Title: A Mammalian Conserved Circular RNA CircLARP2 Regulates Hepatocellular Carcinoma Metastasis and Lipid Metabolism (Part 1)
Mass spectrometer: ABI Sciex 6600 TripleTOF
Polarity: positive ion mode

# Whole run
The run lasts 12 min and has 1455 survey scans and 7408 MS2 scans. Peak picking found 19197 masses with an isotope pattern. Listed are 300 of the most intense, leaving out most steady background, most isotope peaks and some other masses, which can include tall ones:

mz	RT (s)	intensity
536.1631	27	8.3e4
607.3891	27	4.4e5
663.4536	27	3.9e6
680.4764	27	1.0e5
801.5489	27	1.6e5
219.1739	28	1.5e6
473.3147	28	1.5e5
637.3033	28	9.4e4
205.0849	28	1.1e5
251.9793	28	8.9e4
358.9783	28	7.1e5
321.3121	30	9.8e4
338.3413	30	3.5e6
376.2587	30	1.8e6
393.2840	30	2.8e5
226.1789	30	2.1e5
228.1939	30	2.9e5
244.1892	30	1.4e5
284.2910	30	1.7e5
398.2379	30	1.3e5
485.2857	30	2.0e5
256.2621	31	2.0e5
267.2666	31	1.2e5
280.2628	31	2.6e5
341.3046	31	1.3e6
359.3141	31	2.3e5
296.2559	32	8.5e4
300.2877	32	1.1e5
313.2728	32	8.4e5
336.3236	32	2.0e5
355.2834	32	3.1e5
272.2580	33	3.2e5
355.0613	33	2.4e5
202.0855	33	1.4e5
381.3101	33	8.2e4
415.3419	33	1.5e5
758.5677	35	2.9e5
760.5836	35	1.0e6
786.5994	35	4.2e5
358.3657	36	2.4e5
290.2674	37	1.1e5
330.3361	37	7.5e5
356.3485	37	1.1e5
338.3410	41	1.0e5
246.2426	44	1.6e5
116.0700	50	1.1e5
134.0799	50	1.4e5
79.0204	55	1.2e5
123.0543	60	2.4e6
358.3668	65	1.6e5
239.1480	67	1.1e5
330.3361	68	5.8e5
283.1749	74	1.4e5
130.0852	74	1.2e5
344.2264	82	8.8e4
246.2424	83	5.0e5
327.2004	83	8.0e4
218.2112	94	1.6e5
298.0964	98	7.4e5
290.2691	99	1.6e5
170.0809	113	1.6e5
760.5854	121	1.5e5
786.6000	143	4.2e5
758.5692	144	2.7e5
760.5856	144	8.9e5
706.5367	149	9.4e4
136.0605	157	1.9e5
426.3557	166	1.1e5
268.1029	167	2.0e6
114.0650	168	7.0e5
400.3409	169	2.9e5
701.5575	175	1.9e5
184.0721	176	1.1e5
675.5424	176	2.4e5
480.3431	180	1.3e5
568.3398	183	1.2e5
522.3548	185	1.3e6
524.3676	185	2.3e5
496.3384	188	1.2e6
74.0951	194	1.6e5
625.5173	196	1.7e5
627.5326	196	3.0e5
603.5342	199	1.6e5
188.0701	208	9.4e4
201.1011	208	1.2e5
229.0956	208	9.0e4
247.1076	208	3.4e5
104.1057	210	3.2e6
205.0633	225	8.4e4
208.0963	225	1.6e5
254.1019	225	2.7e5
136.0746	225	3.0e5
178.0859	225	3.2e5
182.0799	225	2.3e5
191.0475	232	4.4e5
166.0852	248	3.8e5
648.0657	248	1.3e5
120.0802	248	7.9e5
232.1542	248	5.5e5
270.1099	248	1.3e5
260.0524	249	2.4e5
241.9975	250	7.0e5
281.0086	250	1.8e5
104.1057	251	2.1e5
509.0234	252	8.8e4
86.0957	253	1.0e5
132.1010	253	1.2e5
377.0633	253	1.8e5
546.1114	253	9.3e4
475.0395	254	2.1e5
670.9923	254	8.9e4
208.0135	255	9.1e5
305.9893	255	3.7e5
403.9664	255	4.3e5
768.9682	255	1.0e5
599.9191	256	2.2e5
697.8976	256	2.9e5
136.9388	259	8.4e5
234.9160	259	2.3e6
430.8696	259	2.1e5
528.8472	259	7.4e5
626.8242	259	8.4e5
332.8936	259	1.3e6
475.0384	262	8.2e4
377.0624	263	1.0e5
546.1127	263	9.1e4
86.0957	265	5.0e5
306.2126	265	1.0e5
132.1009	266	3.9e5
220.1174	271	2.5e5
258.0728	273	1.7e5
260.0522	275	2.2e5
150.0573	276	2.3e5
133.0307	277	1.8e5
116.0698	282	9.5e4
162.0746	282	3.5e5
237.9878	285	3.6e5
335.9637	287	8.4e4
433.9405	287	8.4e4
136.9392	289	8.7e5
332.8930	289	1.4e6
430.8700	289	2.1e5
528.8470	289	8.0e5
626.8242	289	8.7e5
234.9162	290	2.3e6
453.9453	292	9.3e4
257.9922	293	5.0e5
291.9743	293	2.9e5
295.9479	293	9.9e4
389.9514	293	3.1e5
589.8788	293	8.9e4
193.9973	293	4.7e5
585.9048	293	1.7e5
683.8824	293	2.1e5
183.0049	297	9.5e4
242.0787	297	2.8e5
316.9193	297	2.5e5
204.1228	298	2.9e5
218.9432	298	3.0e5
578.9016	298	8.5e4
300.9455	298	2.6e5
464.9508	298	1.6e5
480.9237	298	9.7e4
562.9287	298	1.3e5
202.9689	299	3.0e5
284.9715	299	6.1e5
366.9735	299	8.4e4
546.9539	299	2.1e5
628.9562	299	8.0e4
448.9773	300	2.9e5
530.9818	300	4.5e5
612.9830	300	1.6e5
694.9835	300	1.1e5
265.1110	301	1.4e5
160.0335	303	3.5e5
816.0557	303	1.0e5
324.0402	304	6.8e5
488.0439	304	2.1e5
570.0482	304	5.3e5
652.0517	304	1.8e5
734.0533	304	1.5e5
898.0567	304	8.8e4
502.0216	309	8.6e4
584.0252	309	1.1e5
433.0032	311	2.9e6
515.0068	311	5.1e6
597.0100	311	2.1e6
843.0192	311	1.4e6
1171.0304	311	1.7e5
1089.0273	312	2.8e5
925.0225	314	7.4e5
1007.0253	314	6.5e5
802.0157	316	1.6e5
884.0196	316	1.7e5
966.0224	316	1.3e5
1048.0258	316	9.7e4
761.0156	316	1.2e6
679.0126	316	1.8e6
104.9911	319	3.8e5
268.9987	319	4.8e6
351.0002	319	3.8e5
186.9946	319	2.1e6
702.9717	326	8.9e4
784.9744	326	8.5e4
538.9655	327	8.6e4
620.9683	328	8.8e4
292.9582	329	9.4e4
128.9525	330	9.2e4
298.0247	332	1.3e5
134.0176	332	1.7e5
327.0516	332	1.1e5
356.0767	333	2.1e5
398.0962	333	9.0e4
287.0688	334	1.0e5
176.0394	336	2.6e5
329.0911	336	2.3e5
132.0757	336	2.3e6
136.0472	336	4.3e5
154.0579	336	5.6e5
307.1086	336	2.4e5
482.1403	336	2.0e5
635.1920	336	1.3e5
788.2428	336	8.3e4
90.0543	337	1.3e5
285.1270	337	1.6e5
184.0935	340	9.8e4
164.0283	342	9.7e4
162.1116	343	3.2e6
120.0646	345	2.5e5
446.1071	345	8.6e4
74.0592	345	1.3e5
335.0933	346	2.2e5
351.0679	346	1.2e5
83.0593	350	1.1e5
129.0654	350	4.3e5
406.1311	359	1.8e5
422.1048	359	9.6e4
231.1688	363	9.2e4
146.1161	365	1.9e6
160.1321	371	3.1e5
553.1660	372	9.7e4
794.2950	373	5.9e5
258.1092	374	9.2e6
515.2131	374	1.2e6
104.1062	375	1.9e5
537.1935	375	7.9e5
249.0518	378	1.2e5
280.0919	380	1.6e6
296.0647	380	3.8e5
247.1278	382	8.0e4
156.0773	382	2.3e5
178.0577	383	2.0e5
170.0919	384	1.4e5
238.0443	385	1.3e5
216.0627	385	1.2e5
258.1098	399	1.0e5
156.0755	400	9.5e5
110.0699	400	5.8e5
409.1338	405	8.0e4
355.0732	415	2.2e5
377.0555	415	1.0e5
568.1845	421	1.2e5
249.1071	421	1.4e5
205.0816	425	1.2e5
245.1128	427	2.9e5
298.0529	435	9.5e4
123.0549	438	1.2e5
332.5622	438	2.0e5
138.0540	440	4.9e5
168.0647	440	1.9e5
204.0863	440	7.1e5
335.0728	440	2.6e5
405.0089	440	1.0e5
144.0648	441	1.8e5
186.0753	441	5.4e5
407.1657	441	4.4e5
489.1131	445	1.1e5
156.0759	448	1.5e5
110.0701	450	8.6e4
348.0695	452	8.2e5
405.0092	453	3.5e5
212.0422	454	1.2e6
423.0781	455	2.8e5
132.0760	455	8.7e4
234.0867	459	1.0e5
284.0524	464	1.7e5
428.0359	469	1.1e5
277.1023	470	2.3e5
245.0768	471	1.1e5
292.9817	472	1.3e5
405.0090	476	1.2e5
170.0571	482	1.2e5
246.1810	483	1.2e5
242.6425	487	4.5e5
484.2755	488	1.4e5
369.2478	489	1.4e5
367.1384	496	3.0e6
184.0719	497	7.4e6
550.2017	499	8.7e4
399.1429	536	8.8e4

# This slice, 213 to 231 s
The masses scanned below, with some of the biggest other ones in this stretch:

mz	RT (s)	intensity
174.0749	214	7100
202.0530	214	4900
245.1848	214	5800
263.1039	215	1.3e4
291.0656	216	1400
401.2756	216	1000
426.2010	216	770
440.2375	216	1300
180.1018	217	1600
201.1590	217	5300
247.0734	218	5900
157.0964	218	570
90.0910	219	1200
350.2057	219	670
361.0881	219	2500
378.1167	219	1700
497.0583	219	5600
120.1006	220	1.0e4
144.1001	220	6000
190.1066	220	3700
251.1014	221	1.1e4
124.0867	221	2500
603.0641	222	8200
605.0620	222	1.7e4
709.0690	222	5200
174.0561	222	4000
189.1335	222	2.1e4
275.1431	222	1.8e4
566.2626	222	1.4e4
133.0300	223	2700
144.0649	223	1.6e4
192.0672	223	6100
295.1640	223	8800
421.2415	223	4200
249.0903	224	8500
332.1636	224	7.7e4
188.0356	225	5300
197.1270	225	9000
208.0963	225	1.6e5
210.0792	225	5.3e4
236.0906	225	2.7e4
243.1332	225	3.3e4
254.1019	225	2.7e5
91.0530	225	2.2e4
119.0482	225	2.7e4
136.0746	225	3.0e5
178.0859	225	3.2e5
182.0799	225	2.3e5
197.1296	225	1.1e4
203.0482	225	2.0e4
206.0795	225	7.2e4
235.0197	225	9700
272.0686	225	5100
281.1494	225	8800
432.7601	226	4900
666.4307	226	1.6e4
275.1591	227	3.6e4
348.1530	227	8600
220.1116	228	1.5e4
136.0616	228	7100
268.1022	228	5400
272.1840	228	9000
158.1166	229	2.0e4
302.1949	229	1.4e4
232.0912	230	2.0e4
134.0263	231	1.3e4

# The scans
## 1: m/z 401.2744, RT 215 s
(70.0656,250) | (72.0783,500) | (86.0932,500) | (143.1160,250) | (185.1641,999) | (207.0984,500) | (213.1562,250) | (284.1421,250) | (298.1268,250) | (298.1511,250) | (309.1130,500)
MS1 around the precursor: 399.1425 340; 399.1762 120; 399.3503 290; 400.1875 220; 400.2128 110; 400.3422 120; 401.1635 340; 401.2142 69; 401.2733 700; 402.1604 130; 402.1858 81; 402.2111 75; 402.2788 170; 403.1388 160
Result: Ion formula probably C19H37N4O5+. This spectrum alone may not be enough to confirm it. Some main peaks are unassigned, so the spectrum may be mixed.

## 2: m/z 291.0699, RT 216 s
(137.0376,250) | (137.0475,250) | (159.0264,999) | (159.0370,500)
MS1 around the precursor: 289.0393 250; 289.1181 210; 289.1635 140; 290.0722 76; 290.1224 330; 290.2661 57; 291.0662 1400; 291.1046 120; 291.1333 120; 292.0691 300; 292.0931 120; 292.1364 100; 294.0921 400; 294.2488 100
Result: The ion is C10H12N4NaO5+. Another ion of the same compound would help confirm this.
Fragment ions: 159.0370 C3H8N2NaO4+

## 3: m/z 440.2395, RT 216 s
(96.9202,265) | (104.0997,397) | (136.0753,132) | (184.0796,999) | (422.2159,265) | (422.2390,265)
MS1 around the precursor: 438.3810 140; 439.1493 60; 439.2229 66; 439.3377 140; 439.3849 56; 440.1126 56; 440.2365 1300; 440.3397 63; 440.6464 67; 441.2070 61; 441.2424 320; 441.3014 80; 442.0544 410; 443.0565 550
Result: The ion is C19H39NO8P+. A better scan would help confirm this. Some main peaks are unassigned, so the spectrum may be mixed.

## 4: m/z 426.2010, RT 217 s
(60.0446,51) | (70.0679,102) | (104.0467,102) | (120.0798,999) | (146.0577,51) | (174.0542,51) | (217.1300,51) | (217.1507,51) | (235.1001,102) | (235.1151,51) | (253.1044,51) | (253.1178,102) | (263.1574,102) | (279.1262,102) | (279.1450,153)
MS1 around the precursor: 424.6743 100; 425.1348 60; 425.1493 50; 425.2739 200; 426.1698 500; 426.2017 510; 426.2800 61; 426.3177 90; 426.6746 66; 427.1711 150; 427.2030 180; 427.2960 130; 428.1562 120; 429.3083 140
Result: Ion formula probably C21H29N3NaO5+. Another ion of the same compound would help confirm this. The spectrum may be mixed.
Fragment ions: 60.0446 C2H6NO+ | 104.0467 C5H7NNa+ | 120.0798 C8H10N+ | 146.0577 C7H9NNaO+ | 174.0542 C10H8NO2+ | 217.1300 C11H18N2NaO+ | 263.1574 C11H23N2O5+ | 279.1450 C16H20N2NaO+

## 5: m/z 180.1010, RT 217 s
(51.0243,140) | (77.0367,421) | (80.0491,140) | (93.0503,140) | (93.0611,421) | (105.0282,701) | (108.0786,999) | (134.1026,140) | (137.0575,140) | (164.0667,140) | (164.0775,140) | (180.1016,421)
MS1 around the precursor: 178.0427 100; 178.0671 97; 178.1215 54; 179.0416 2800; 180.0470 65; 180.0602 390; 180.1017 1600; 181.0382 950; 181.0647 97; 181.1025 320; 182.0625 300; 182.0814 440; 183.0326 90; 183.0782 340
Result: Ion formula probably C10H14NO2+. Some main peaks are unassigned, so the spectrum may be mixed.

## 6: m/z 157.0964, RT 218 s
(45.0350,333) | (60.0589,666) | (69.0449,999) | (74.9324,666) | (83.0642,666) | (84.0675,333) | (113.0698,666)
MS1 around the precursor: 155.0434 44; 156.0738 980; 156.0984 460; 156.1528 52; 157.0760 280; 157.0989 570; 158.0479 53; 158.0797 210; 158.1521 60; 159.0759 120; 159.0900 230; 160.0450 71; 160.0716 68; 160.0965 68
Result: Ion formula probably C7H13N2O2+. Some main peaks are unassigned, so the spectrum may be mixed.

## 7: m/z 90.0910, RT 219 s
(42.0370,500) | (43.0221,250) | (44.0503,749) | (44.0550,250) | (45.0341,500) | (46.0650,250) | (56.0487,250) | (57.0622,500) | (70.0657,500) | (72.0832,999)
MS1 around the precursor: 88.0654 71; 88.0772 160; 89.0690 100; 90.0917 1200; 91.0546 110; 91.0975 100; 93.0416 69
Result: Ion formula probably C4H12NO+.

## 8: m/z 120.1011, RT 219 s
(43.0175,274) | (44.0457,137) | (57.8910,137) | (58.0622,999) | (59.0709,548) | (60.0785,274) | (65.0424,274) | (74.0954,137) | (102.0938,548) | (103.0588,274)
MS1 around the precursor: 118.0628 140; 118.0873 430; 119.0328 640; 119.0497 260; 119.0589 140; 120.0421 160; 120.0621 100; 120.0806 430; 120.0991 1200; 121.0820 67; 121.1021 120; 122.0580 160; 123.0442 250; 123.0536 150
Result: The ion is C5H14NO2+. A better scan would help confirm this. Some main peaks are unassigned, so the spectrum may be mixed.

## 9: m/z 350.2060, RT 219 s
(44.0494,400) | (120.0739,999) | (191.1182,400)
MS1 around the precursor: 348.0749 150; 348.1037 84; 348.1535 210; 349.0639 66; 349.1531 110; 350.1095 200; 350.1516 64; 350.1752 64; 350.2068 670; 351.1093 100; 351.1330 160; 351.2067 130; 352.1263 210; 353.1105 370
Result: The ion is C18H28N3O4+. A better scan would help confirm this. Some main peaks are unassigned, so the spectrum may be mixed.

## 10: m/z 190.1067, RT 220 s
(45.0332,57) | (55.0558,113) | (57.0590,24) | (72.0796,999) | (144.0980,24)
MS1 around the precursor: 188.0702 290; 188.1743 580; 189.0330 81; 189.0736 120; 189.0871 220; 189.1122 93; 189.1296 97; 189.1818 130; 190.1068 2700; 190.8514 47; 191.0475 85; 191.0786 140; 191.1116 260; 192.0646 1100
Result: The ion is C8H16NO4+.
Fragment ions: 45.0332 C2H5O+ | 72.0796 C4H10N+

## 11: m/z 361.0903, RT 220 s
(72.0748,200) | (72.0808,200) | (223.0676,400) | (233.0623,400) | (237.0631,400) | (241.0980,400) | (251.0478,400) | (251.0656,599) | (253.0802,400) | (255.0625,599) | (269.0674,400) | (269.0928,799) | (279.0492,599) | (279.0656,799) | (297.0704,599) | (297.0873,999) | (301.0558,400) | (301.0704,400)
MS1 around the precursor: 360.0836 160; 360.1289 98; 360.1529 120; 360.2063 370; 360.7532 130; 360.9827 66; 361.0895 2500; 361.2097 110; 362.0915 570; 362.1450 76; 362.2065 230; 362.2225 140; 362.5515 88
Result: Ion formula probably C18H17O8+. Another ion of the same compound would help confirm this. Some main peaks are unassigned, so the spectrum may be mixed.

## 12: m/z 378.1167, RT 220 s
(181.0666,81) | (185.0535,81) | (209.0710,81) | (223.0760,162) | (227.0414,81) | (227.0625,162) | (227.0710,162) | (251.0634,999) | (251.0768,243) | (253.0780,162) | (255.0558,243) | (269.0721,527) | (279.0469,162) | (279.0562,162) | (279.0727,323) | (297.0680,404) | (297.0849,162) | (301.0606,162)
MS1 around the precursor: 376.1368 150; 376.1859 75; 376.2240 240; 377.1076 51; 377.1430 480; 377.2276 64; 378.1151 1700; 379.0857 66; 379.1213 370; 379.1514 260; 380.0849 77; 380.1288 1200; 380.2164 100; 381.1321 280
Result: Ion formula probably C18H20NO8+. A better scan would help confirm this.
Fragment ions: 223.0760 C15H11O2+ | 227.0710 C14H11O3+ | 251.0768 C9H15O8+ | 279.0469 C13H11O7+ (loss of C5H9NO)

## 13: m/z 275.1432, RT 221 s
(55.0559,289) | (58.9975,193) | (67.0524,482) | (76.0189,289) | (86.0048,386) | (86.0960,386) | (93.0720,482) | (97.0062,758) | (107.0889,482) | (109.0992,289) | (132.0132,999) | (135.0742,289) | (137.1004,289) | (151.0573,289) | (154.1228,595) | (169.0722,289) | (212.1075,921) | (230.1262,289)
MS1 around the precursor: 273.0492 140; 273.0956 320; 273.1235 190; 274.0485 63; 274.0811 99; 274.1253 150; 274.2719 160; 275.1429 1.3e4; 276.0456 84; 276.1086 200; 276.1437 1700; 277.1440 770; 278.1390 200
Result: The ion is C12H23N2O3S+. A better scan would help confirm this. Some main peaks are unassigned, so the spectrum may be mixed.

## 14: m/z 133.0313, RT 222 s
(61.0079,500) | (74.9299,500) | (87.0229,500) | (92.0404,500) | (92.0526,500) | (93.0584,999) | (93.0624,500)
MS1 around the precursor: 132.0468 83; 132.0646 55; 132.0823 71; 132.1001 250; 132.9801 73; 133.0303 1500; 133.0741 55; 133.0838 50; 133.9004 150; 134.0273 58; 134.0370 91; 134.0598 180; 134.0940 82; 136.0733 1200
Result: The ion is C5H9O2S+. Another ion of the same compound would help confirm this. Some main peaks are unassigned, so the spectrum may be mixed.

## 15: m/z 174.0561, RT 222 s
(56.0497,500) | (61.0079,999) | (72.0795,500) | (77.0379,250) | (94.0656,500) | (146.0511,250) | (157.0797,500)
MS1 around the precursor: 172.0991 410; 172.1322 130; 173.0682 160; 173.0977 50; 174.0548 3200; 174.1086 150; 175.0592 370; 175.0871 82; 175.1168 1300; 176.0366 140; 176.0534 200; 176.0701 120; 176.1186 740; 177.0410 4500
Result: Fragments with one fitting formula: 94.0656 C6H8N+, 72.0795 C4H10N+. No confident formula. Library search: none.

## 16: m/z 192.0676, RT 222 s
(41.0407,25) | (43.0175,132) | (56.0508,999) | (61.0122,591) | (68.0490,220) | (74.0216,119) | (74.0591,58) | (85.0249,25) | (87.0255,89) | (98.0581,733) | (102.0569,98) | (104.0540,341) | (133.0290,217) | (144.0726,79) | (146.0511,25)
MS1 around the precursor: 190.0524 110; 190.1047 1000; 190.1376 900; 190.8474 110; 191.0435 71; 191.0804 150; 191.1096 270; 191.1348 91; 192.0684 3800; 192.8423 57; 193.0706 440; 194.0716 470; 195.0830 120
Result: Ion formula probably C7H14NO3S+. Another ion of the same compound would help confirm this.
Fragment ions: 43.0175 C2H3O+ | 56.0508 C3H6N+ | 68.0490 C4H6N+ | 74.0591 C3H8NO+ | 87.0255 C4H7S+ | 104.0540 C4H10NS+ (loss of C3H4O3)

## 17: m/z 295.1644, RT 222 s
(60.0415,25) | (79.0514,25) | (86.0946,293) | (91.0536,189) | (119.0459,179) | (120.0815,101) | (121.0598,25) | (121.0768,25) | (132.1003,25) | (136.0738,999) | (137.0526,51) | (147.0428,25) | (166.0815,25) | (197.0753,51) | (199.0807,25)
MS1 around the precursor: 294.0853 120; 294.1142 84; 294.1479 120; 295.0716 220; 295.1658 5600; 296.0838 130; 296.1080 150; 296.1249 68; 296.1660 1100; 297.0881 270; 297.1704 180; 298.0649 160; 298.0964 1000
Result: [M+H]+ of C15H22N2O4. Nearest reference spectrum H-Tyr-Leu-OH, CC(C)CC(NC(=O)C(N)Cc1ccc(O)cc1)C(=O)O; the fit is partial, so an isomer is as likely. Alternative with the same formula: H-Tyr-Ile-OH (CCC(C)C(NC(=O)C(N)Cc1ccc(O)cc1)C(=O)O).
Fragment ions: 91.0536 C7H7+ | 119.0459 C3H7N2O3+ | 120.0815 C8H10N+ | 121.0598 C3H9N2O3+ | 132.1003 C6H14NO2+

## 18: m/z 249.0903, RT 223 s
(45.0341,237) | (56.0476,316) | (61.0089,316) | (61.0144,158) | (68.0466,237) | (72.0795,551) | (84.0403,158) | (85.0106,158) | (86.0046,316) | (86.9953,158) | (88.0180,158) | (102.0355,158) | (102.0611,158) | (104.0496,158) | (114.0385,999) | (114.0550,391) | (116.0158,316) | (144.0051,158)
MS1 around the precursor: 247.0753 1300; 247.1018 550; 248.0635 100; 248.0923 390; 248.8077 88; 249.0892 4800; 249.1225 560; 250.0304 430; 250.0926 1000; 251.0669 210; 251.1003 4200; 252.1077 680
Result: Ion formula probably C9H17N2O4S+. Class: Carboxylic acids and derivatives. A better scan would help confirm this.
Fragment ions: 45.0341 C2H5O+ | 72.0795 C4H10N+ | 85.0106 C4H5S+ | 86.0046 C3H4NS+ | 102.0355 C4H8NS+ | 104.0496 C7H6N+ | 114.0550 C5H8NO2+ | 116.0158 C4H6NOS+
Possible structures for C9H16N2O4S [M+H]+ (probability): 11% 2-[(2-acetamidoacetyl)amino]-4-methylsulfanylbutanoic acid, CSCCC(NC(=O)CNC(C)=O)C(=O)O | 3% CSCCC(NC(=O)C(N)C(C)=O)C(=O)O (in silico) | 86% not listed

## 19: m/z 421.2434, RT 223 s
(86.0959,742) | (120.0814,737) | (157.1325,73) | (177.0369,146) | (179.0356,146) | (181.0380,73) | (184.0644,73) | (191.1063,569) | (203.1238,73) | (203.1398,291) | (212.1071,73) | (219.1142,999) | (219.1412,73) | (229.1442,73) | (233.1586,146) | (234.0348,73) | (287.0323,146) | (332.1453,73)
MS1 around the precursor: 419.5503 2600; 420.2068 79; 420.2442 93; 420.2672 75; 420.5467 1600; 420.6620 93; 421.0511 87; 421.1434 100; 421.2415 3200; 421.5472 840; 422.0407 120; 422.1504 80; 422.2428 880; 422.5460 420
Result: Ion formula probably C21H33N4O5+.
Fragment ions: 86.0959 C5H12N+ | 120.0814 C8H10N+ | 157.1325 C8H17N2O+ | 191.1063 C12H15O2+ | 203.1398 C9H19N2O3+ | 212.1071 C14H14NO+ | 219.1142 C12H15N2O2+ | 233.1586 C9H21N4O3+
Possible structures for C21H32N4O5 [M+H]+ (probability): 7% CC(C)CC(NC(=O)C(C)NC(=O)C(N)Cc1ccccc1)C(=O)NC(C)C(=O)O (in silico) | 3% CC(C)CC(NC(=O)C(C)NC(=O)C(C)NC(=O)C(N)Cc1ccccc1)C(=O)O (in silico) | 90% not listed

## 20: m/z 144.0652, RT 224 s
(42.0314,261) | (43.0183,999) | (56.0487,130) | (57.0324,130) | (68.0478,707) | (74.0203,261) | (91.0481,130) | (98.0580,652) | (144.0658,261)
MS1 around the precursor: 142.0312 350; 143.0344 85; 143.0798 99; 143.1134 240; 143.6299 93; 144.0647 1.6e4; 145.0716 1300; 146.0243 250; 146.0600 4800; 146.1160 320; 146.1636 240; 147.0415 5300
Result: Ion formula probably C6H10NO3+.

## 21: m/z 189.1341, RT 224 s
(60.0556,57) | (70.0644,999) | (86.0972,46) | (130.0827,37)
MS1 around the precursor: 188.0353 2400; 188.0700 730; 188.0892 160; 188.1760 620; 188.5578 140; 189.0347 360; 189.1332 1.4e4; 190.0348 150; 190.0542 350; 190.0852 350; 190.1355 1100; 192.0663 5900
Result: Ion C7H17N4O2+, likely [M+H]+ of C7H16N4O2; structure open.
Fragment ions: 70.0644 C4H8N+ | 86.0972 C5H12N+
Possible structures for C7H16N4O2 [M+H]+ (probability): 11% Arginine methyl ester, COC(=O)C(N)CCCN=C(N)N | 89% not listed

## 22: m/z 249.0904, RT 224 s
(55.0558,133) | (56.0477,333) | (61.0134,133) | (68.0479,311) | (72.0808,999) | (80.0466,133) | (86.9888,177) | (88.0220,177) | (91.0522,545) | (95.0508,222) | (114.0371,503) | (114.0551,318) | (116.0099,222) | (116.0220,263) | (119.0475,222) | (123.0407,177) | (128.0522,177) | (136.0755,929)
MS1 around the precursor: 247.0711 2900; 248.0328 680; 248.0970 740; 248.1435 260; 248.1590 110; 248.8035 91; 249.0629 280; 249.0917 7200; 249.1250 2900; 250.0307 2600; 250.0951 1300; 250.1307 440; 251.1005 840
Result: Ion formula probably C9H17N2O4S+. A better scan would help confirm this.
Fragment ions: 68.0479 C4H6N+ | 72.0808 C4H10N+ | 86.9888 C3H3OS+ | 88.0220 C3H6NS+ | 114.0371 C5H8NS+ | 114.0551 C5H8NO2+ | 119.0475 C8H7O+ | 123.0407 C2H7N2O4+ | 128.0522 C6H10NS+ | 136.0755 C8H10NO+
Possible structures for C9H16N2O4S [M+H]+ (probability): 11% 2-[(2-acetamidoacetyl)amino]-4-methylsulfanylbutanoic acid, CSCCC(NC(=O)CNC(C)=O)C(=O)O | 3% CSCCC(NC(=O)C(N)C(C)=O)C(=O)O (in silico) | 86% not listed

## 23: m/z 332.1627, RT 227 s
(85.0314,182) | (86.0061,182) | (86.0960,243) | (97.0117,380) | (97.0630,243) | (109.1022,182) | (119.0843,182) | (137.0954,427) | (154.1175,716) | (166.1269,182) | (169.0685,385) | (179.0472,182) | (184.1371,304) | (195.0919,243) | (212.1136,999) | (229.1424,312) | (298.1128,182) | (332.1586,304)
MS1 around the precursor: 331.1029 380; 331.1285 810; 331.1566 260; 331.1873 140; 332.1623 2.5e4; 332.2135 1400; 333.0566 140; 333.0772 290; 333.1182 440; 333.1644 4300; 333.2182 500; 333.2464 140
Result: Fragments with one fitting formula: 109.1022 C8H13+, 86.0960 C5H12N+. Commonly read as 86.0960 (leucine or isoleucine immonium), though other structures fit. No confident formula. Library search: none.

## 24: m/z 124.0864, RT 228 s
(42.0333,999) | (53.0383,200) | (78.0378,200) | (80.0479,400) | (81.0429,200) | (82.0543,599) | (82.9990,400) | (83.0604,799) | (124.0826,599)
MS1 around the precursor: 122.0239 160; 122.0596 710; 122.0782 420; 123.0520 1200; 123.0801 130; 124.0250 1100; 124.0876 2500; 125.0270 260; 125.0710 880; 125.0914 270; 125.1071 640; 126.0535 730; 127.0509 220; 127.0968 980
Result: The ion is C6H10N3+.
Fragment ions: 42.0333 C2H4N+ (loss of C4H6N2) | 53.0383 C4H5+ (loss of C2H5N3) | 80.0479 C5H6N+ (loss of CH4N2) | 83.0604 C4H7N2+ (loss of C2H3N)

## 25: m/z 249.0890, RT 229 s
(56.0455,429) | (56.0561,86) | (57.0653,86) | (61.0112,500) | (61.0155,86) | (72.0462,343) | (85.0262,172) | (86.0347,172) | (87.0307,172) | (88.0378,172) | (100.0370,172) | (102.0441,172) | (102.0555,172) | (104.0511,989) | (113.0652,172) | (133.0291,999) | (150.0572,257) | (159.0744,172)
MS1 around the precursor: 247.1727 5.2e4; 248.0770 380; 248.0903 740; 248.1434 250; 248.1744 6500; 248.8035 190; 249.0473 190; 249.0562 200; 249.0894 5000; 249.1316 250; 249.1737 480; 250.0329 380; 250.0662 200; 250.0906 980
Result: Ion formula probably C9H17N2O4S+.
Fragment ions: 61.0112 C2H5S+ | 88.0378 C3H6NO2+ | 102.0555 C4H8NO2+ | 104.0511 C4H10NS+ | 133.0291 C8H5O2+ | 150.0572 C5H12NO2S+ (loss of C4H5NO2)
Possible structures for C9H16N2O4S [M+H]+ (probability): 18% 2-[(2-acetamidoacetyl)amino]-4-methylsulfanylbutanoic acid, CSCCC(NC(=O)CNC(C)=O)C(=O)O | 5% CSCCC(NC(=O)C(N)C(C)=O)C(=O)O (in silico) | 77% not listed

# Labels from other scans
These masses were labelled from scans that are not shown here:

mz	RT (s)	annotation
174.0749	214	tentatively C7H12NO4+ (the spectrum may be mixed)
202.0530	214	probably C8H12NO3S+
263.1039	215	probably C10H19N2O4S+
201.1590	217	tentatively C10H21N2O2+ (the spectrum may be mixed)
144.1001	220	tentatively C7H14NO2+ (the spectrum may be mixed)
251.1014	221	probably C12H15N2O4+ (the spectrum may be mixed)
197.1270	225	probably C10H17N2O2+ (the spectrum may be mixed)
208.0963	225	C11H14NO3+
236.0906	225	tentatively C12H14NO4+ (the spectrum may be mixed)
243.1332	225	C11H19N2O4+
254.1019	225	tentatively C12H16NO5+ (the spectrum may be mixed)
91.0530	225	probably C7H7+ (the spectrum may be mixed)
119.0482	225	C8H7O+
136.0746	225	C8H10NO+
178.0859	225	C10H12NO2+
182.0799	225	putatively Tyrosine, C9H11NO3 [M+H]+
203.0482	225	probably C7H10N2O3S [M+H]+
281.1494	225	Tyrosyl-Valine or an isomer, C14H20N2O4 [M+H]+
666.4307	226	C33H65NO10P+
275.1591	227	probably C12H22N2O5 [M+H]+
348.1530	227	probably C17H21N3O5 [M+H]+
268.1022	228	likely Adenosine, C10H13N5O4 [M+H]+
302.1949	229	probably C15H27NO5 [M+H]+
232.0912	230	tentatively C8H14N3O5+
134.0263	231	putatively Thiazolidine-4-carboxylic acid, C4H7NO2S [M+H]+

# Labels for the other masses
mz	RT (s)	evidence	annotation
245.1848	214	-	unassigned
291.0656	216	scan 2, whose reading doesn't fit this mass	unassigned
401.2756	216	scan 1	tentatively C19H37N4O5+ (the spectrum may be mixed)
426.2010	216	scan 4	tentatively C21H29N3NaO5+ (the spectrum may be mixed)
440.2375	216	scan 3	probably C19H39NO8P+ (the spectrum may be mixed)
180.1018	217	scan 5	tentatively C10H14NO2+ (the spectrum may be mixed)
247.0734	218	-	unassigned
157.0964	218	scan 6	tentatively C7H13N2O2+ (the spectrum may be mixed)
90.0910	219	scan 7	tentatively C4H12NO+
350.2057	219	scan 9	probably C18H28N3O4+ (the spectrum may be mixed)
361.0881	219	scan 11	tentatively C18H17O8+ (the spectrum may be mixed)
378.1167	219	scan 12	tentatively C18H20NO8+
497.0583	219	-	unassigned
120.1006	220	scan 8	probably C5H14NO2+ (the spectrum may be mixed)
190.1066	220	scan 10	C8H16NO4+
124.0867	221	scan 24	C6H10N3+
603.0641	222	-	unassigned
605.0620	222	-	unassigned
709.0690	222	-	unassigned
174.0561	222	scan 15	unassigned
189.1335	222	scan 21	probably C7H16N4O2 [M+H]+
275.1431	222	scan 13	probably C12H23N2O3S+ (the spectrum may be mixed)
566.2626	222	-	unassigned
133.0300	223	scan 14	probably C5H9O2S+ (the spectrum may be mixed)
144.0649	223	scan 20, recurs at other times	tentatively C6H10NO3+ (perhaps background, or a peak's tail)
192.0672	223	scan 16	tentatively C7H14NO3S+
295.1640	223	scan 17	tentatively H-Tyr-Leu-OH or an isomer, C15H22N2O4 [M+H]+
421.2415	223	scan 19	tentatively C21H33N4O5+
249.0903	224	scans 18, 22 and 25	tentatively C9H17N2O4S+
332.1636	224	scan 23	unassigned
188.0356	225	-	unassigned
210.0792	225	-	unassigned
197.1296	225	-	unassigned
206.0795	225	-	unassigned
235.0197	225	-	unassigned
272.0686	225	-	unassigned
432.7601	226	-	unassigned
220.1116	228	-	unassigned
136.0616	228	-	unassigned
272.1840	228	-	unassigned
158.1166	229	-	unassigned